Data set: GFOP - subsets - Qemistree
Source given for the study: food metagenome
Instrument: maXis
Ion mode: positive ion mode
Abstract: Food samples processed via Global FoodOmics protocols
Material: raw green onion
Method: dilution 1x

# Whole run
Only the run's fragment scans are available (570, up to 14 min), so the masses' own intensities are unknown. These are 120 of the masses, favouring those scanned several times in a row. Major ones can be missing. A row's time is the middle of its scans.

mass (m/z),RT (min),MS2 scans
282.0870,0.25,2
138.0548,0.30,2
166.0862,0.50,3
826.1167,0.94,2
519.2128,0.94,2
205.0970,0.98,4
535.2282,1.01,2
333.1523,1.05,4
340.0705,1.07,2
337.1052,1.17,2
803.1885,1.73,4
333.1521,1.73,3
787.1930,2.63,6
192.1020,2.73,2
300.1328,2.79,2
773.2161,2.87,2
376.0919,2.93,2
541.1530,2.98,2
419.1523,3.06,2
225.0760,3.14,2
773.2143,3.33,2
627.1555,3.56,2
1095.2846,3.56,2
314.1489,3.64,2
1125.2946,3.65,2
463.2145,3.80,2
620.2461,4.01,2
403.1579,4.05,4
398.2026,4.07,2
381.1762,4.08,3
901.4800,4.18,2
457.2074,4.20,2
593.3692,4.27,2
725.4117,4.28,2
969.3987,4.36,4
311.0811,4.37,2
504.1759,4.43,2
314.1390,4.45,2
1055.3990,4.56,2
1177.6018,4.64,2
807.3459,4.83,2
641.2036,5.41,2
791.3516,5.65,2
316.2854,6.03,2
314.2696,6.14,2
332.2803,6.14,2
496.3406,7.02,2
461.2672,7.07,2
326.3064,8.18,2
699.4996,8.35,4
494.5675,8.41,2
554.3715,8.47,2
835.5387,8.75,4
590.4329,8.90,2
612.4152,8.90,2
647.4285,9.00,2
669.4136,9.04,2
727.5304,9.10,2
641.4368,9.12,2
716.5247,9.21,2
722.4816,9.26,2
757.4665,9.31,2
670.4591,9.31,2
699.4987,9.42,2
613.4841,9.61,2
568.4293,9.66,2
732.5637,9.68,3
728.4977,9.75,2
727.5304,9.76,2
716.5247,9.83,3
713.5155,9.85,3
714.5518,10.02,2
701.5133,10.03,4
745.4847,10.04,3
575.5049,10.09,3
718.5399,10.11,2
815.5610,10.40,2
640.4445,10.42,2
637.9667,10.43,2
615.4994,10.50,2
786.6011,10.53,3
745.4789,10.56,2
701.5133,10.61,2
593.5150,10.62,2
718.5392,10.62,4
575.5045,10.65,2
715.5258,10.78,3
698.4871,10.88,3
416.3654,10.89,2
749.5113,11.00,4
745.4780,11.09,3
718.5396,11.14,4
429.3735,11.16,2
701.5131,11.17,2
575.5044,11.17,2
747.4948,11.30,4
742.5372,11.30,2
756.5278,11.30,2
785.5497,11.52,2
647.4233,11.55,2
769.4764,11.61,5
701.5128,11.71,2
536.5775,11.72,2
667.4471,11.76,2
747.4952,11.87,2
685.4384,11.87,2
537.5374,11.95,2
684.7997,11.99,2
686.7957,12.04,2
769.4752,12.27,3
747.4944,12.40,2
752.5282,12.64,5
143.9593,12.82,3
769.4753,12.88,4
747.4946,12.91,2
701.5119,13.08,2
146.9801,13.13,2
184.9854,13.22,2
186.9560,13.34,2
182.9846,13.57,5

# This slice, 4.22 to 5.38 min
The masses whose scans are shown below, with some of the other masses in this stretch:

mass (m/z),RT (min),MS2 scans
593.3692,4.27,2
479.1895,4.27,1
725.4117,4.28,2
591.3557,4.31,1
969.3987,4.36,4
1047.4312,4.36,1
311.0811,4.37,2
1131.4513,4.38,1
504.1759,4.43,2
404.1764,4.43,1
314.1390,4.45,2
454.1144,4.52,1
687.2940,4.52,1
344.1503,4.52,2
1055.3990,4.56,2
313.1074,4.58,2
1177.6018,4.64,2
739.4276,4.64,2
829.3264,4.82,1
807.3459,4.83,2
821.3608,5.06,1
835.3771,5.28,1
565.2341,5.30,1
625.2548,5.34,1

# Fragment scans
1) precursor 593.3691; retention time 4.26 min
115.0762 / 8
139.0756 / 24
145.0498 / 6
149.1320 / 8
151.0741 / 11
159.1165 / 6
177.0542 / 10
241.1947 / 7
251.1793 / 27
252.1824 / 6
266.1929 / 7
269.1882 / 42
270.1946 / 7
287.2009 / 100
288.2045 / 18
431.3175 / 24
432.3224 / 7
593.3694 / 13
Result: Ion C33H53O9+, likely [M+H]+ of C33H52O9; structure open. Class: Steroids and steroid derivatives.
Assigned peaks: 593.3694: C33H53O9+ (precursor) | 431.3175: C27H43O4+ | 287.2009: C19H27O2+ | 251.1793: C19H23+ | 241.1947: C18H25+ | 177.0542: C10H9O3+ | 159.1165: C12H15+ | 149.1320: C11H17+ | 145.0498: C6H9O4+ | 139.0756: C8H11O2+ | 115.0762: C6H11O2+

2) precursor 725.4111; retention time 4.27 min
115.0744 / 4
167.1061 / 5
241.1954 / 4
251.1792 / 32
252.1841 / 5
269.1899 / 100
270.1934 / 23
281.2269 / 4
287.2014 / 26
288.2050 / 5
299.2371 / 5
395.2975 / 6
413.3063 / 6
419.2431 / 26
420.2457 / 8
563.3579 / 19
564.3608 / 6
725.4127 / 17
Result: The ion is C38H61O13+. Class: Steroids and steroid derivatives.
Chance of each structure for C38H60O13 [M+H]+: CC1CCC2(OC1)OC1CC3C4CC=C5CC(O)CC(OC6OCC(O)C(O)C6OC6OC(CO)C(O)C(O)C6O)C5(C)C4CCC3(C)C1C2C: 0.11 | other: 0.89
Assigned peaks: 725.4127: C38H61O13+ (precursor) | 563.3579: C32H51O8+ | 419.2431: C24H35O6+ | 413.3063: C27H41O3+ | 299.2371: C21H31O+ | 287.2014: C19H27O2+ | 281.2269: C21H29+ | 269.1899: C19H25O+ | 251.1792: C19H23+ | 241.1954: C18H25+ | 167.1061: C10H15O2+ | 115.0744: C6H11O2+

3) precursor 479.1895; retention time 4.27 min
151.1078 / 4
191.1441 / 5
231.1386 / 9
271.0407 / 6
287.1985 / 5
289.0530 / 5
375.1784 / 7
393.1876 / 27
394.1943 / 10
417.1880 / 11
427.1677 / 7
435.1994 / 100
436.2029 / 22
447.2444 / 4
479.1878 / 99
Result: Ion C22H32NaO10+, likely [M+Na]+ of C22H32O10; structure open.
Chance of each structure for C22H32O10 [M+Na]+: CC1=CC(=O)CC(C)(C)C1C=CC(C)OC1OC(COC(=O)CC(=O)O)C(O)C(O)C1O (in silico): 0.19 | other: 0.81
Assigned peaks: 479.1878: C22H32NaO10+ (precursor) | 435.1994: C21H32NaO8+ (CO2 lost) | 417.1880: C21H30NaO7+ (CH2O3 lost) | 393.1876: C19H30NaO7+ (C3H2O3 lost) | 289.0530: C9H14NaO9+ | 287.1985: C17H28NaO2+ | 231.1386: C15H19O2+ | 191.1441: C13H19O+

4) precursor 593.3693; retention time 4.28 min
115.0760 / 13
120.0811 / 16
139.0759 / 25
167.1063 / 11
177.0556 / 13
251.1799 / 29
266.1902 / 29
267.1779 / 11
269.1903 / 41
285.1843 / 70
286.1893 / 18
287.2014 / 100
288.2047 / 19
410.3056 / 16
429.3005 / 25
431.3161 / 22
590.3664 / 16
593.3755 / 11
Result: Neutral losses: C6H10O5 to 431.3161. By mass alone: 120.0811 C8H10N+, 115.0760 C6H11O2+. Possible markers: 120.0811 (phenylalanine immonium). No confident formula. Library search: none.

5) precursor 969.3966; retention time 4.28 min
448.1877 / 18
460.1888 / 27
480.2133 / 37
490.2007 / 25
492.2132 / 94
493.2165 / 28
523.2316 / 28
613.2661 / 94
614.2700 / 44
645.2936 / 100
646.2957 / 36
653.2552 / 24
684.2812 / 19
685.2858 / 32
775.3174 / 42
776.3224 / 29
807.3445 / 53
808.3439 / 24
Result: Ion C47H61N4O18+, likely [M+H]+ of C47H60N4O18; structure open. Class: Tetrapyrroles and derivatives.
Assigned peaks: 645.2936: C35H41N4O8+ | 492.2132: C27H30N3O6+ | 480.2133: C26H30N3O6+ | 448.1877: C25H26N3O5+

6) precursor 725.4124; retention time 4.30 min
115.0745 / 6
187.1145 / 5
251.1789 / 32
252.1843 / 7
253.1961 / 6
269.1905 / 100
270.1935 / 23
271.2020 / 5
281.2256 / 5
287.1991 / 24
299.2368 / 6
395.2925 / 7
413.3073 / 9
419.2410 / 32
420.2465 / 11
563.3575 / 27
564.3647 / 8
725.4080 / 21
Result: The ion is C38H61O13+. Class: Steroids and steroid derivatives.
Chance of each structure for C38H60O13 [M+H]+: CC1CCC2(OC1)OC1CC3C4CC=C5CC(O)CC(OC6OCC(O)C(O)C6OC6OC(CO)C(O)C(O)C6O)C5(C)C4CCC3(C)C1C2C: 0.11 | other: 0.89
Assigned peaks: 725.4080: C38H61O13+ (precursor) | 563.3575: C32H51O8+ | 419.2410: C24H35O6+ | 413.3073: C27H41O3+ | 395.2925: C27H39O2+ | 299.2368: C21H31O+ | 287.1991: C19H27O2+ | 281.2256: C21H29+ | 269.1905: C19H25O+ | 253.1961: C19H25+ | 251.1789: C19H23+ | 115.0745: C6H11O2+

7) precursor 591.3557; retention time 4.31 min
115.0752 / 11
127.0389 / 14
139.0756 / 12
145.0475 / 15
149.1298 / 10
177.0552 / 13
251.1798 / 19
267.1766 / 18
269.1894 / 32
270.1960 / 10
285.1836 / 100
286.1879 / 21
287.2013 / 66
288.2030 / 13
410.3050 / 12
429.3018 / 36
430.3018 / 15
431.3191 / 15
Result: Tentative composition C33H51O9+. Class: Steroids and steroid derivatives.
Chance of each structure: C=C(CCC1=C(C)C2C(CC3C4CC=C5CC(O)CC(O)C5(C)C4CCC32C)O1)COC1OC(CO)C(O)C(O)C1O as [M+H]+: 0.07 | C=C(CCC1(O)OC2CC3C4CC=C5CC(O)CC(O)C5(C)C4CCC3(C)C2C1C)COC1OC(CO)C(O)C(O)C1O as [M+H-H2O]+: 0.06 | other: 0.87
Assigned peaks: 429.3018: C27H41O4+ | 410.3050: C24H42O5+• | 287.2013: C19H27O2+ | 285.1836: C19H25O2+ | 269.1894: C19H25O+ | 251.1798: C19H23+ | 177.0552: C10H9O3+ | 139.0756: C8H11O2+ | 127.0389: C6H7O3+ | 115.0752: C6H11O2+

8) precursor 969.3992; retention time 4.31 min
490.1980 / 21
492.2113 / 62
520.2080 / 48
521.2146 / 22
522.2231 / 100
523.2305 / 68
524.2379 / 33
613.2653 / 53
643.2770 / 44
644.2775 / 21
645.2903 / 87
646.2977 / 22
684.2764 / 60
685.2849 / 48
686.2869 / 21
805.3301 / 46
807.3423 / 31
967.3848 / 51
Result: Ion C47H61N4O18+, likely [M+H]+ of C47H60N4O18; structure open. Class: Tetrapyrroles and derivatives. A better scan would help confirm this.
Assigned peaks: 492.2113: C27H30N3O6+ | 490.1980: C27H28N3O6+

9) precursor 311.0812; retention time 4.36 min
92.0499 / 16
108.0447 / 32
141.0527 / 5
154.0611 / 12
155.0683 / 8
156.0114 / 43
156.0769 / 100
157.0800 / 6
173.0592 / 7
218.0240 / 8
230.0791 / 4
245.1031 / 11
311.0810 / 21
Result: [M+H]+ of C12H14N4O4S, probably Sulfadimethoxine, COc1cc(NS(=O)(=O)c2ccc(N)cc2)nc(OC)n1.
Chance of each structure for C12H14N4O4S [M+H]+: Sulfadimethoxine, COc1cc(NS(=O)(=O)c2ccc(N)cc2)nc(OC)n1: 0.79 | sulphamoprine, COc1cc(OC)nc(NS(=O)(=O)c2ccc(N)cc2)n1: 0.09 | Sulfadoxine, COc1ncnc(NS(=O)(=O)c2ccc(N)cc2)c1OC: 0.05 | other: 0.07
Assigned peaks: 311.0810: C12H15N4O4S+ (precursor) | 245.1031: C12H13N4O2+ (H2O2S lost) | 218.0240: C6H8N3O4S+ (piece *S(=O)(=O)Nc1cc(OC)nc(OC)n1) | 156.0769: C6H10N3O2+ (piece *Nc1cc(OC)nc(OC)n1) | 156.0114: C6H6NO2S+ (piece *S(=O)(=O)c1ccc(N)cc1) | 154.0611: C6H8N3O2+ (piece *Nc1cc(OC)nc(OC)n1) | 108.0447: C6H6NO+ | 92.0499: C6H6N+ (piece *c1ccc(N)cc1)

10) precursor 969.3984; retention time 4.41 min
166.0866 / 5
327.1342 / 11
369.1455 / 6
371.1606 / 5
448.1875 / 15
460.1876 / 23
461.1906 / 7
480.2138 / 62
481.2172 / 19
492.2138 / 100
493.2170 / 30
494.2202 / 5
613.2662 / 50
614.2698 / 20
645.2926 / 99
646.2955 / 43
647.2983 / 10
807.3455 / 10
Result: Ion C47H61N4O18+, likely [M+H]+ of C47H60N4O18; structure open. Class: Tetrapyrroles and derivatives. A better scan would help confirm this.
Assigned peaks: 807.3455: C41H51N4O13+ | 645.2926: C35H41N4O8+ | 492.2138: C27H30N3O6+ | 480.2138: C26H30N3O6+ | 460.1876: C26H26N3O5+ | 448.1875: C25H26N3O5+ | 371.1606: C20H23N2O5+ | 369.1455: C20H21N2O5+ | 327.1342: C18H19N2O4+ | 166.0866: C9H12NO2+

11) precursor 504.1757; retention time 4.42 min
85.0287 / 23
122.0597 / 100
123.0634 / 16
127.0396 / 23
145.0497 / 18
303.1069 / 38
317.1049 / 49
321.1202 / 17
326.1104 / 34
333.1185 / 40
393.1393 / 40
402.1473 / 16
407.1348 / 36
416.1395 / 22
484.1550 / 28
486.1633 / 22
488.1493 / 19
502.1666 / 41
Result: Neutral losses: H2O to 486.1633. By mass alone: 127.0396 C6H7O3+, 85.0287 C4H5O2+. No confident formula. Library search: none.

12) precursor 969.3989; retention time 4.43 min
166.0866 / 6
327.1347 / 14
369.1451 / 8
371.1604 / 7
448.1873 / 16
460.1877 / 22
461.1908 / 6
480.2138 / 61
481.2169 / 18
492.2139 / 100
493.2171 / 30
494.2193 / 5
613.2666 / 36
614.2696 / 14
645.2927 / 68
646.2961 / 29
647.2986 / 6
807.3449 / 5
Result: Ion C47H61N4O18+, likely [M+H]+ of C47H60N4O18; structure open. Class: Tetrapyrroles and derivatives.
Chance of each structure for C47H60N4O18 [M+H]+: C=CC1=C(C)C(Cc2[nH]c(C3c4[nH]c(Cc5[nH]c(C=O)c(C)c5CCOC5OC(COC6OC(CO)C(O)C(O)C6O)C(O)C(O)C5O)c(C)c4C(=O)C3C(=O)OC)c(CCC(=O)O)c2C)NC1=O (in silico): 0.04 | C=CC1=C(C)C(Cc2[nH]c(C3c4[nH]c(Cc5[nH]c(C=O)c(C)c5CCOC5OC(CO)C(O)C(O)C5OC5OC(CO)C(O)C(O)C5O)c(C)c4C(=O)C3C(=O)OC)c(CCC(=O)O)c2C)NC1=O (in silico): 0.03 | C=CC1=C(C)C(Cc2[nH]c(C3c4[nH]c(Cc5[nH]c(C=O)c(C)c5CCOC5OC(CO)C(O)C(O)C5O)c(C)c4C(=O)C3C(=O)OC)c(CCC(=O)OC3OC(CO)C(O)C(O)C3O)c2C)NC1=O (in silico): 0.03 | other: 0.90
Assigned peaks: 807.3449: C41H51N4O13+ | 645.2927: C35H41N4O8+ | 492.2139: C27H30N3O6+ | 480.2138: C26H30N3O6+ | 460.1877: C26H26N3O5+ | 448.1873: C25H26N3O5+ | 371.1604: C20H23N2O5+ | 369.1451: C20H21N2O5+ | 327.1347: C18H19N2O4+ | 166.0866: C9H12NO2+

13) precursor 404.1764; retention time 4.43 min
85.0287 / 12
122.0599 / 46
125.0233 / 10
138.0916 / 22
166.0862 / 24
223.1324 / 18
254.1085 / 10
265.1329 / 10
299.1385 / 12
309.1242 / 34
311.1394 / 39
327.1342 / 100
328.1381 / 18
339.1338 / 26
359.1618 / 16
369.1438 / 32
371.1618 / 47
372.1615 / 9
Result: By mass alone: 85.0287 C4H5O2+. No confident formula. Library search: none.

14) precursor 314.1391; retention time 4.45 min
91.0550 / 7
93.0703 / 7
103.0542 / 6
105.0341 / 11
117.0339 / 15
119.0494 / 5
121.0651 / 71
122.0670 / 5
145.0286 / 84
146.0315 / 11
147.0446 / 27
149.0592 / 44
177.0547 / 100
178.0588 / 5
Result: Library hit: feruloyltyramine; C18H19NO4; [M+H]+; COc1cc(C=CC(=O)NCCc2ccc(O)cc2)ccc1O.
Assigned peaks: 177.0547: C10H9O3+ feruloyl acylium | 149.0592: C9H9O2+ (piece *C=Cc1ccc(O)c(OC)c1) | 145.0286: C9H5O2+ | 121.0651: C8H9O+ (piece *CCc1ccc(O)cc1) | 117.0339: C8H5O+ | 103.0542: C8H7+ | 93.0703: C7H9+ | 91.0550: C7H7+ benzyl/tropylium

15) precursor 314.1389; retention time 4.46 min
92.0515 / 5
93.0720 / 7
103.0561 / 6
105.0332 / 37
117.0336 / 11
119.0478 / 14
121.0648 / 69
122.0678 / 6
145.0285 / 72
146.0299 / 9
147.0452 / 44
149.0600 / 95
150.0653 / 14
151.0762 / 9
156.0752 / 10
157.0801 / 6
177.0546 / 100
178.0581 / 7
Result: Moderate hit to feruloyltyramine, COc1cc(C=CC(=O)NCCc2ccc(O)cc2)ccc1O; C18H19NO4 as [M+H]+. The formula is firmer than the structure. Class: Benzenoids / Phenols.
Assigned peaks: 177.0546: C10H9O3+ | 149.0600: C9H9O2+ | 145.0285: C9H5O2+ | 121.0648: C8H9O+ | 117.0336: C8H5O+

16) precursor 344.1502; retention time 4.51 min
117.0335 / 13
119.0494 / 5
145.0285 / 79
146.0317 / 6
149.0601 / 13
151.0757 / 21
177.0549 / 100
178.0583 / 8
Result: Neutral formula C19H21NO5 ([M+H]+); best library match n-feruloyl-3-methoxytyramine, SMILES COc1cc(C=CC(O)=NCCc2ccc(O)c(OC)c2)ccc1O. Compound class: Cinnamic acids and derivatives.
Assigned peaks: 177.0549: C10H9O3+ | 151.0757: C9H11O2+ | 149.0601: C9H9O2+ | 145.0285: C9H5O2+ | 119.0494: C8H7O+ | 117.0335: C8H5O+

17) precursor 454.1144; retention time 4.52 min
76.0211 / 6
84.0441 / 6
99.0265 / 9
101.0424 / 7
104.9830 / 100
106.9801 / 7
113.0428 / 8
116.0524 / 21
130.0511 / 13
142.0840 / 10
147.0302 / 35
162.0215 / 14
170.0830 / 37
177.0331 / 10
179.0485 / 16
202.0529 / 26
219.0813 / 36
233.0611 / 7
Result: By mass alone: 84.0441 C4H6NO+. No confident formula. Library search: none.

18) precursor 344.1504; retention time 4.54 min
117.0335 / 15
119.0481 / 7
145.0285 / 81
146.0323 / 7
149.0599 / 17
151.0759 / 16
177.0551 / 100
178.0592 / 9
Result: Level 2: n-feruloyl-3-methoxytyramine | C19H21NO5 | [M+H]+ | COc1cc(C=CC(O)=NCCc2ccc(O)c(OC)c2)ccc1O Regioisomers cannot be ruled out by MS2.
Assigned peaks: 177.0551: C10H9O3+ | 151.0759: C9H11O2+ | 149.0599: C9H9O2+ | 145.0285: C9H5O2+ | 117.0335: C8H5O+

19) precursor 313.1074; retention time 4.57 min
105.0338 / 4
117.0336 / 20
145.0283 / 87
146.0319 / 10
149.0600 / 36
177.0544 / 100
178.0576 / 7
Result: Ion C18H17O5+, likely [M+H]+ of C18H16O5; structure open.
Chance of each structure: phenacyl 3-(4-hydroxy-3-methoxyphenyl)prop-2-enoate, COc1cc(C=CC(=O)OCC(=O)c2ccccc2)ccc1O as [M+H]+: 0.17 | 2-Feruloyl-1-(4-Hydroxyphenyl)-1,2-ethanediol, COc1cc(C=CC(=O)OCC(O)c2ccc(O)cc2)ccc1O as [M+H-H2O]+: 0.09 | other: 0.74
Assigned peaks: 177.0544: C10H9O3+ | 149.0600: C9H9O2+ | 145.0283: C9H5O2+ | 117.0336: C8H5O+ | 105.0338: C7H5O+

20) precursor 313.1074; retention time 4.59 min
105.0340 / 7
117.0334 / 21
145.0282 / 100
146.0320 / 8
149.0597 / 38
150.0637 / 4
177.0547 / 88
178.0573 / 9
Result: Ion C18H17O5+, likely [M+H]+ of C18H16O5; structure open.
Chance of each structure: phenacyl 3-(4-hydroxy-3-methoxyphenyl)prop-2-enoate, COc1cc(C=CC(=O)OCC(=O)c2ccccc2)ccc1O as [M+H]+: 0.17 | 2-Feruloyl-1-(4-Hydroxyphenyl)-1,2-ethanediol, COc1cc(C=CC(=O)OCC(O)c2ccc(O)cc2)ccc1O as [M+H-H2O]+: 0.09 | other: 0.74
Assigned peaks: 177.0547: C10H9O3+ | 149.0597: C9H9O2+ | 145.0282: C9H5O2+ | 117.0334: C8H5O+ | 105.0340: C7H5O+

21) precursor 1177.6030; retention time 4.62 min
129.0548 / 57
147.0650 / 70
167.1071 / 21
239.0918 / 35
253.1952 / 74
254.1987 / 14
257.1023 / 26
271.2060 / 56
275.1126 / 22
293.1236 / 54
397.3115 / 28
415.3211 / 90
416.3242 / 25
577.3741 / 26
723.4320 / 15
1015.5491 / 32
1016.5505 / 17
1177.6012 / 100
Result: The ion is C57H93O25+.
Assigned peaks: 1177.6012: C57H93O25+ (precursor) | 1016.5505: C51H84O20+• | 1015.5491: C51H83O20+ | 723.4320: C39H63O12+ | 415.3211: C27H43O3+ | 397.3115: C27H41O2+ | 293.1236: C12H21O8+ | 275.1126: C12H19O7+ | 271.2060: C19H27O+ | 257.1023: C12H17O6+ | 253.1952: C19H25+ | 239.0918: C12H15O5+ | 167.1071: C10H15O2+ | 147.0650: C6H11O4+ | 129.0548: C6H9O3+

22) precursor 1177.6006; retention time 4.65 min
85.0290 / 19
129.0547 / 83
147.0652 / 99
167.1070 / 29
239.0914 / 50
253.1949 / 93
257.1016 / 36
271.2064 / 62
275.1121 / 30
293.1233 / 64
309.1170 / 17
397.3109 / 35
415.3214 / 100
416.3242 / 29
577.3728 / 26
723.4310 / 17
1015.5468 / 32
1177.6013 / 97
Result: The ion is C57H93O25+. Class: Steroids and steroid derivatives.
Assigned peaks: 1177.6013: C57H93O25+ (precursor) | 1015.5468: C51H83O20+ | 723.4310: C39H63O12+ | 415.3214: C27H43O3+ | 397.3109: C27H41O2+ | 309.1170: C12H21O9+ | 293.1233: C12H21O8+ | 275.1121: C12H19O7+ | 271.2064: C19H27O+ | 257.1016: C12H17O6+ | 253.1949: C19H25+ | 239.0914: C12H15O5+ | 167.1070: C10H15O2+ | 147.0652: C6H11O4+ | 129.0547: C6H9O3+ | 85.0290: C4H5O2+

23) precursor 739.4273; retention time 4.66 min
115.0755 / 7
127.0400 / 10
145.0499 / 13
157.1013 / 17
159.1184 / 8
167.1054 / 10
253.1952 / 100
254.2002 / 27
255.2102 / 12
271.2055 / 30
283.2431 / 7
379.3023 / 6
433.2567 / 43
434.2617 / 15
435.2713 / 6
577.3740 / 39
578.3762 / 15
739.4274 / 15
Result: Tentatively CC(CCC1(O)OC2CC3C4CC=C5CC(OC6OC(CO)C(O)C(O)C6O)CCC5(C)C4CCC3(C)C2C1C)COC1OC(CO)C(O)C(O)C1O or a related isomer (C39H64O14, [M+H-H2O]+). Class: Steroids and steroid derivatives.
Chance of each structure: CC(CCC1(O)OC2CC3C4CC=C5CC(OC6OC(CO)C(O)C(O)C6O)CCC5(C)C4CCC3(C)C2C1C)COC1OC(CO)C(O)C(O)C1O as [M+H-H2O]+: 0.13 | Funkioside C, CC1CCC2(OC1)OC1CC3C4CC=C5CC(OC6OC(CO)C(OC7OC(CO)C(O)C(O)C7O)C(O)C6O)CCC5(C)C4CCC3(C)C1C2C as [M+H]+: 0.13 | Melongoside F, CC1CCC2(OC1)OC1CC3C4CC=C5CC(OC6OC(CO)C(O)C(O)C6OC6OC(CO)C(O)C(O)C6O)CCC5(C)C4CCC3(C)C1C2C as [M+H]+: 0.07 | CC1CCC2(OC1)OC1CC3C4CC=C5CC(OC6OC(CO)C(O)C(OC7OC(CO)C(O)C(O)C7O)C6O)CCC5(C)C4CCC3(C)C1C2C as [M+H]+: 0.04 | other: 0.63
Assigned peaks: 739.4274: C39H63O13+ (precursor) | 577.3740: C33H53O8+ | 433.2567: C25H37O6+ | 379.3023: C27H39O+ | 283.2431: C21H31+ | 271.2055: C19H27O+ | 255.2102: C19H27+ | 253.1952: C19H25+ | 157.1013: C12H13+ | 145.0499: C6H9O4+ | 127.0400: C6H7O3+ | 115.0755: C6H11O2+

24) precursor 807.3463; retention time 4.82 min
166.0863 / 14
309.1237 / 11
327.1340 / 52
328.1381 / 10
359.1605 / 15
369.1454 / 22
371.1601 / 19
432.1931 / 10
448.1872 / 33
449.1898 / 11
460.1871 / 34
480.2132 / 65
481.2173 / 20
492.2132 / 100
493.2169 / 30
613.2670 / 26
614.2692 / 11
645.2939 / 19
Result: Tentatively C=CC1=C(C)C(Cc2[nH]c(C3c4[nH]c(Cc5[nH]c(C=O)c(C)c5CCOC5OC(CO)C(O)C(O)C5O)c(C)c4C(=O)C3C(=O)OC)c(CCC(=O)O)c2C)NC1=O or a related isomer (C41H50N4O13, [M+H]+). Class: Tetrapyrroles and derivatives.
Assigned peaks: 645.2939: C35H41N4O8+ | 492.2132: C27H30N3O6+ | 480.2132: C26H30N3O6+ | 460.1871: C26H26N3O5+ | 448.1872: C25H26N3O5+ | 432.1931: C25H26N3O4+ | 371.1601: C20H23N2O5+ | 369.1454: C20H21N2O5+ | 359.1605: C19H23N2O5+ | 327.1340: C18H19N2O4+ | 309.1237: C18H17N2O3+ | 166.0863: C9H12NO2+

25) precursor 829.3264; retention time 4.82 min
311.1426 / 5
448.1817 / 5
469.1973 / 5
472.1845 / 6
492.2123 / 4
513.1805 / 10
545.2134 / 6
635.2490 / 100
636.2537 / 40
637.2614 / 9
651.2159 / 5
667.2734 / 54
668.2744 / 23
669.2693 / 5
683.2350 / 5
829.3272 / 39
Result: Appears at about the same time as scan 24, and the two masses fit one molecule, C41H50N4O13, as [M+H]+ there and [M+Na]+ here. So this ion is probably C41H50N4NaO13+.
Chance of each structure for C41H50N4O13 [M+Na]+: C=CC1=C(C)C(Cc2[nH]c(C3c4[nH]c(Cc5[nH]c(C=O)c(C)c5CCOC5OC(CO)C(O)C(O)C5O)c(C)c4C(=O)C3C(=O)OC)c(CCC(=O)O)c2C)NC1=O: 0.17 | other: 0.83

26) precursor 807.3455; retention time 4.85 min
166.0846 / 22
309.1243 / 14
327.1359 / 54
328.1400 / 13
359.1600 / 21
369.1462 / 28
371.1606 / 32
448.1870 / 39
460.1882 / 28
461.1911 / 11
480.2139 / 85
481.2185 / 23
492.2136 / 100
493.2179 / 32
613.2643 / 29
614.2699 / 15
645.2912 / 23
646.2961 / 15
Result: Tentatively C=CC1=C(C)C(Cc2[nH]c(C3c4[nH]c(Cc5[nH]c(C=O)c(C)c5CCOC5OC(CO)C(O)C(O)C5O)c(C)c4C(=O)C3C(=O)OC)c(CCC(=O)O)c2C)NC1=O or a related isomer (C41H50N4O13, [M+H]+). Class: Tetrapyrroles and derivatives.
Assigned peaks: 646.2961: C32H44N3O11+ | 614.2699: C31H40N3O10+ | 492.2136: C27H30N3O6+ | 480.2139: C26H30N3O6+ | 448.1870: C25H26N3O5+ | 371.1606: C20H23N2O5+ | 369.1462: C20H21N2O5+ | 359.1600: C19H23N2O5+ | 327.1359: C18H19N2O4+ | 309.1243: C18H17N2O3+

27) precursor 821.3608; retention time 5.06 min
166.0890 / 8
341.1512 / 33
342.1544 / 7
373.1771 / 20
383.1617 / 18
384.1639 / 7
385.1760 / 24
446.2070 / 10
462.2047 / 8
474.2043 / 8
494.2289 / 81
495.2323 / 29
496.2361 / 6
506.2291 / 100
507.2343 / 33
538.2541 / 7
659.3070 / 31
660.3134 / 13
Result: Ion C42H53N4O13+, likely [M+H]+ of C42H52N4O13; structure open.
Chance of each structure for C42H52N4O13 [M+H]+: C=CC1=C(C)C(CC2=NC(=C3c4[nH]c(Cc5[nH]c(C=O)c(C)c5CCOC5OC(CO)C(O)C(O)C5O)c(C)c4C(=O)C3C(=O)OC)C(CCC(=O)OC)C2C)NC1=O (in silico): 0.11 | other: 0.89
Assigned peaks: 538.2541: C29H36N3O7+ | 506.2291: C28H32N3O6+ | 494.2289: C27H32N3O6+ | 446.2070: C26H28N3O4+ | 385.1760: C21H25N2O5+ | 383.1617: C21H23N2O5+ | 373.1771: C20H25N2O5+ | 341.1512: C19H21N2O4+

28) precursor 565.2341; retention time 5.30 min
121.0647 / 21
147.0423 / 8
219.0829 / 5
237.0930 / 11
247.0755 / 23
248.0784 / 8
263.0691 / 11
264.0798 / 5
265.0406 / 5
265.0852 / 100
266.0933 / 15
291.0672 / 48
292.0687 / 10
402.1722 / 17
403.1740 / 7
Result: [M+H]+ of C34H32N2O6, probably O=C(C=Cc1ccc2c(c1)C(C(=O)NCCc1ccc(O)cc1)C(c1ccc(O)cc1)O2)NCCc1ccc(O)cc1. Class: 2-arylbenzofuran flavonoids.
Chance of each structure for C34H32N2O6 [M+H]+: O=C(C=Cc1ccc2c(c1)C(C(=O)NCCc1ccc(O)cc1)C(c1ccc(O)cc1)O2)NCCc1ccc(O)cc1: 0.76 | other: 0.24
Assigned peaks: 402.1722: C25H24NO4+ | 291.0672: C18H11O4+ | 266.0933: C17H14O3+• | 265.0852: C17H13O3+ | 263.0691: C17H11O3+ | 247.0755: C17H11O2+ | 121.0647: C8H9O+ (piece *CCc1ccc(O)cc1)

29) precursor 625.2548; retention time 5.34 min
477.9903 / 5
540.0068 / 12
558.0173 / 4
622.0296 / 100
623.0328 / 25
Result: Tentative composition C36H37N2O8+. Much of the strong signal is not assigned to this ion.

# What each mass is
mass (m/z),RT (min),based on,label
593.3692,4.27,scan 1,probably C33H52O9 [M+H]+
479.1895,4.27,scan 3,probably C22H32O10 [M+Na]+
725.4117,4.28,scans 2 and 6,C38H61O13+
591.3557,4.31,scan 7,tentatively C33H51O9+
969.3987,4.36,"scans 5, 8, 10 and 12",probably C47H60N4O18 [M+H]+
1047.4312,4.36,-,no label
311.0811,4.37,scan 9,"likely Sulfadimethoxine, C12H14N4O4S [M+H]+, often an added standard"
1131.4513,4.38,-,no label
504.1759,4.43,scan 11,no label
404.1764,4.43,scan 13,no label
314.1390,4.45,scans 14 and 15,"putatively feruloyltyramine, C18H19NO4 [M+H]+"
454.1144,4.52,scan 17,no label
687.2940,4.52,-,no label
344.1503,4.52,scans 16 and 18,"putatively n-feruloyl-3-methoxytyramine, C19H21NO5 [M+H]+"
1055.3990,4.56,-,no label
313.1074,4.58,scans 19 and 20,probably C18H16O5 [M+H]+
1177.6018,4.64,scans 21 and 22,C57H93O25+
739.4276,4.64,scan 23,"tentatively CC(CCC1(O)OC2CC3C4CC=C5CC(OC6OC(CO)C(O)C(O)C6O)CCC5(C)C4CCC3(C)C2C1C)COC1OC(CO)C(O)C(O)C1O or an isomer, C39H64O14 [M+H-H2O]+"
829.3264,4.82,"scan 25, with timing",probably [M+Na]+ of the molecule that gives 807.3459 (C41H50N4O13)
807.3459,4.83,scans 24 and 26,"tentatively C=CC1=C(C)C(Cc2[nH]c(C3c4[nH]c(Cc5[nH]c(C=O)c(C)c5CCOC5OC(CO)C(O)C(O)C5O)c(C)c4C(=O)C3C(=O)OC)c(CCC(=O)O)c2C)NC1=O or an isomer, C41H50N4O13 [M+H]+"
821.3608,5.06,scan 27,probably C42H52N4O13 [M+H]+
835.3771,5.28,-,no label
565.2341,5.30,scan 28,"likely O=C(C=Cc1ccc2c(c1)C(C(=O)NCCc1ccc(O)cc1)C(c1ccc(O)cc1)O2)NCCc1ccc(O)cc1, C34H32N2O6 [M+H]+"
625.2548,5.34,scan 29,tentatively C36H37N2O8+ (the spectrum may be mixed)

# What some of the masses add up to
- At 4.83 min, 2 masses probably come from one molecule, tentatively C=CC1=C(C)C(Cc2[nH]c(C3c4[nH]c(Cc5[nH]c(C=O)c(C)c5CCOC5OC(CO)C(O)C(O)C5O)c(C)c4C(=O)C3C(=O)OC)c(CCC(=O)O)c2C)NC1=O or an isomer (C41H50N4O13): 807.3459 [M+H]+ and 829.3264 [M+Na]+.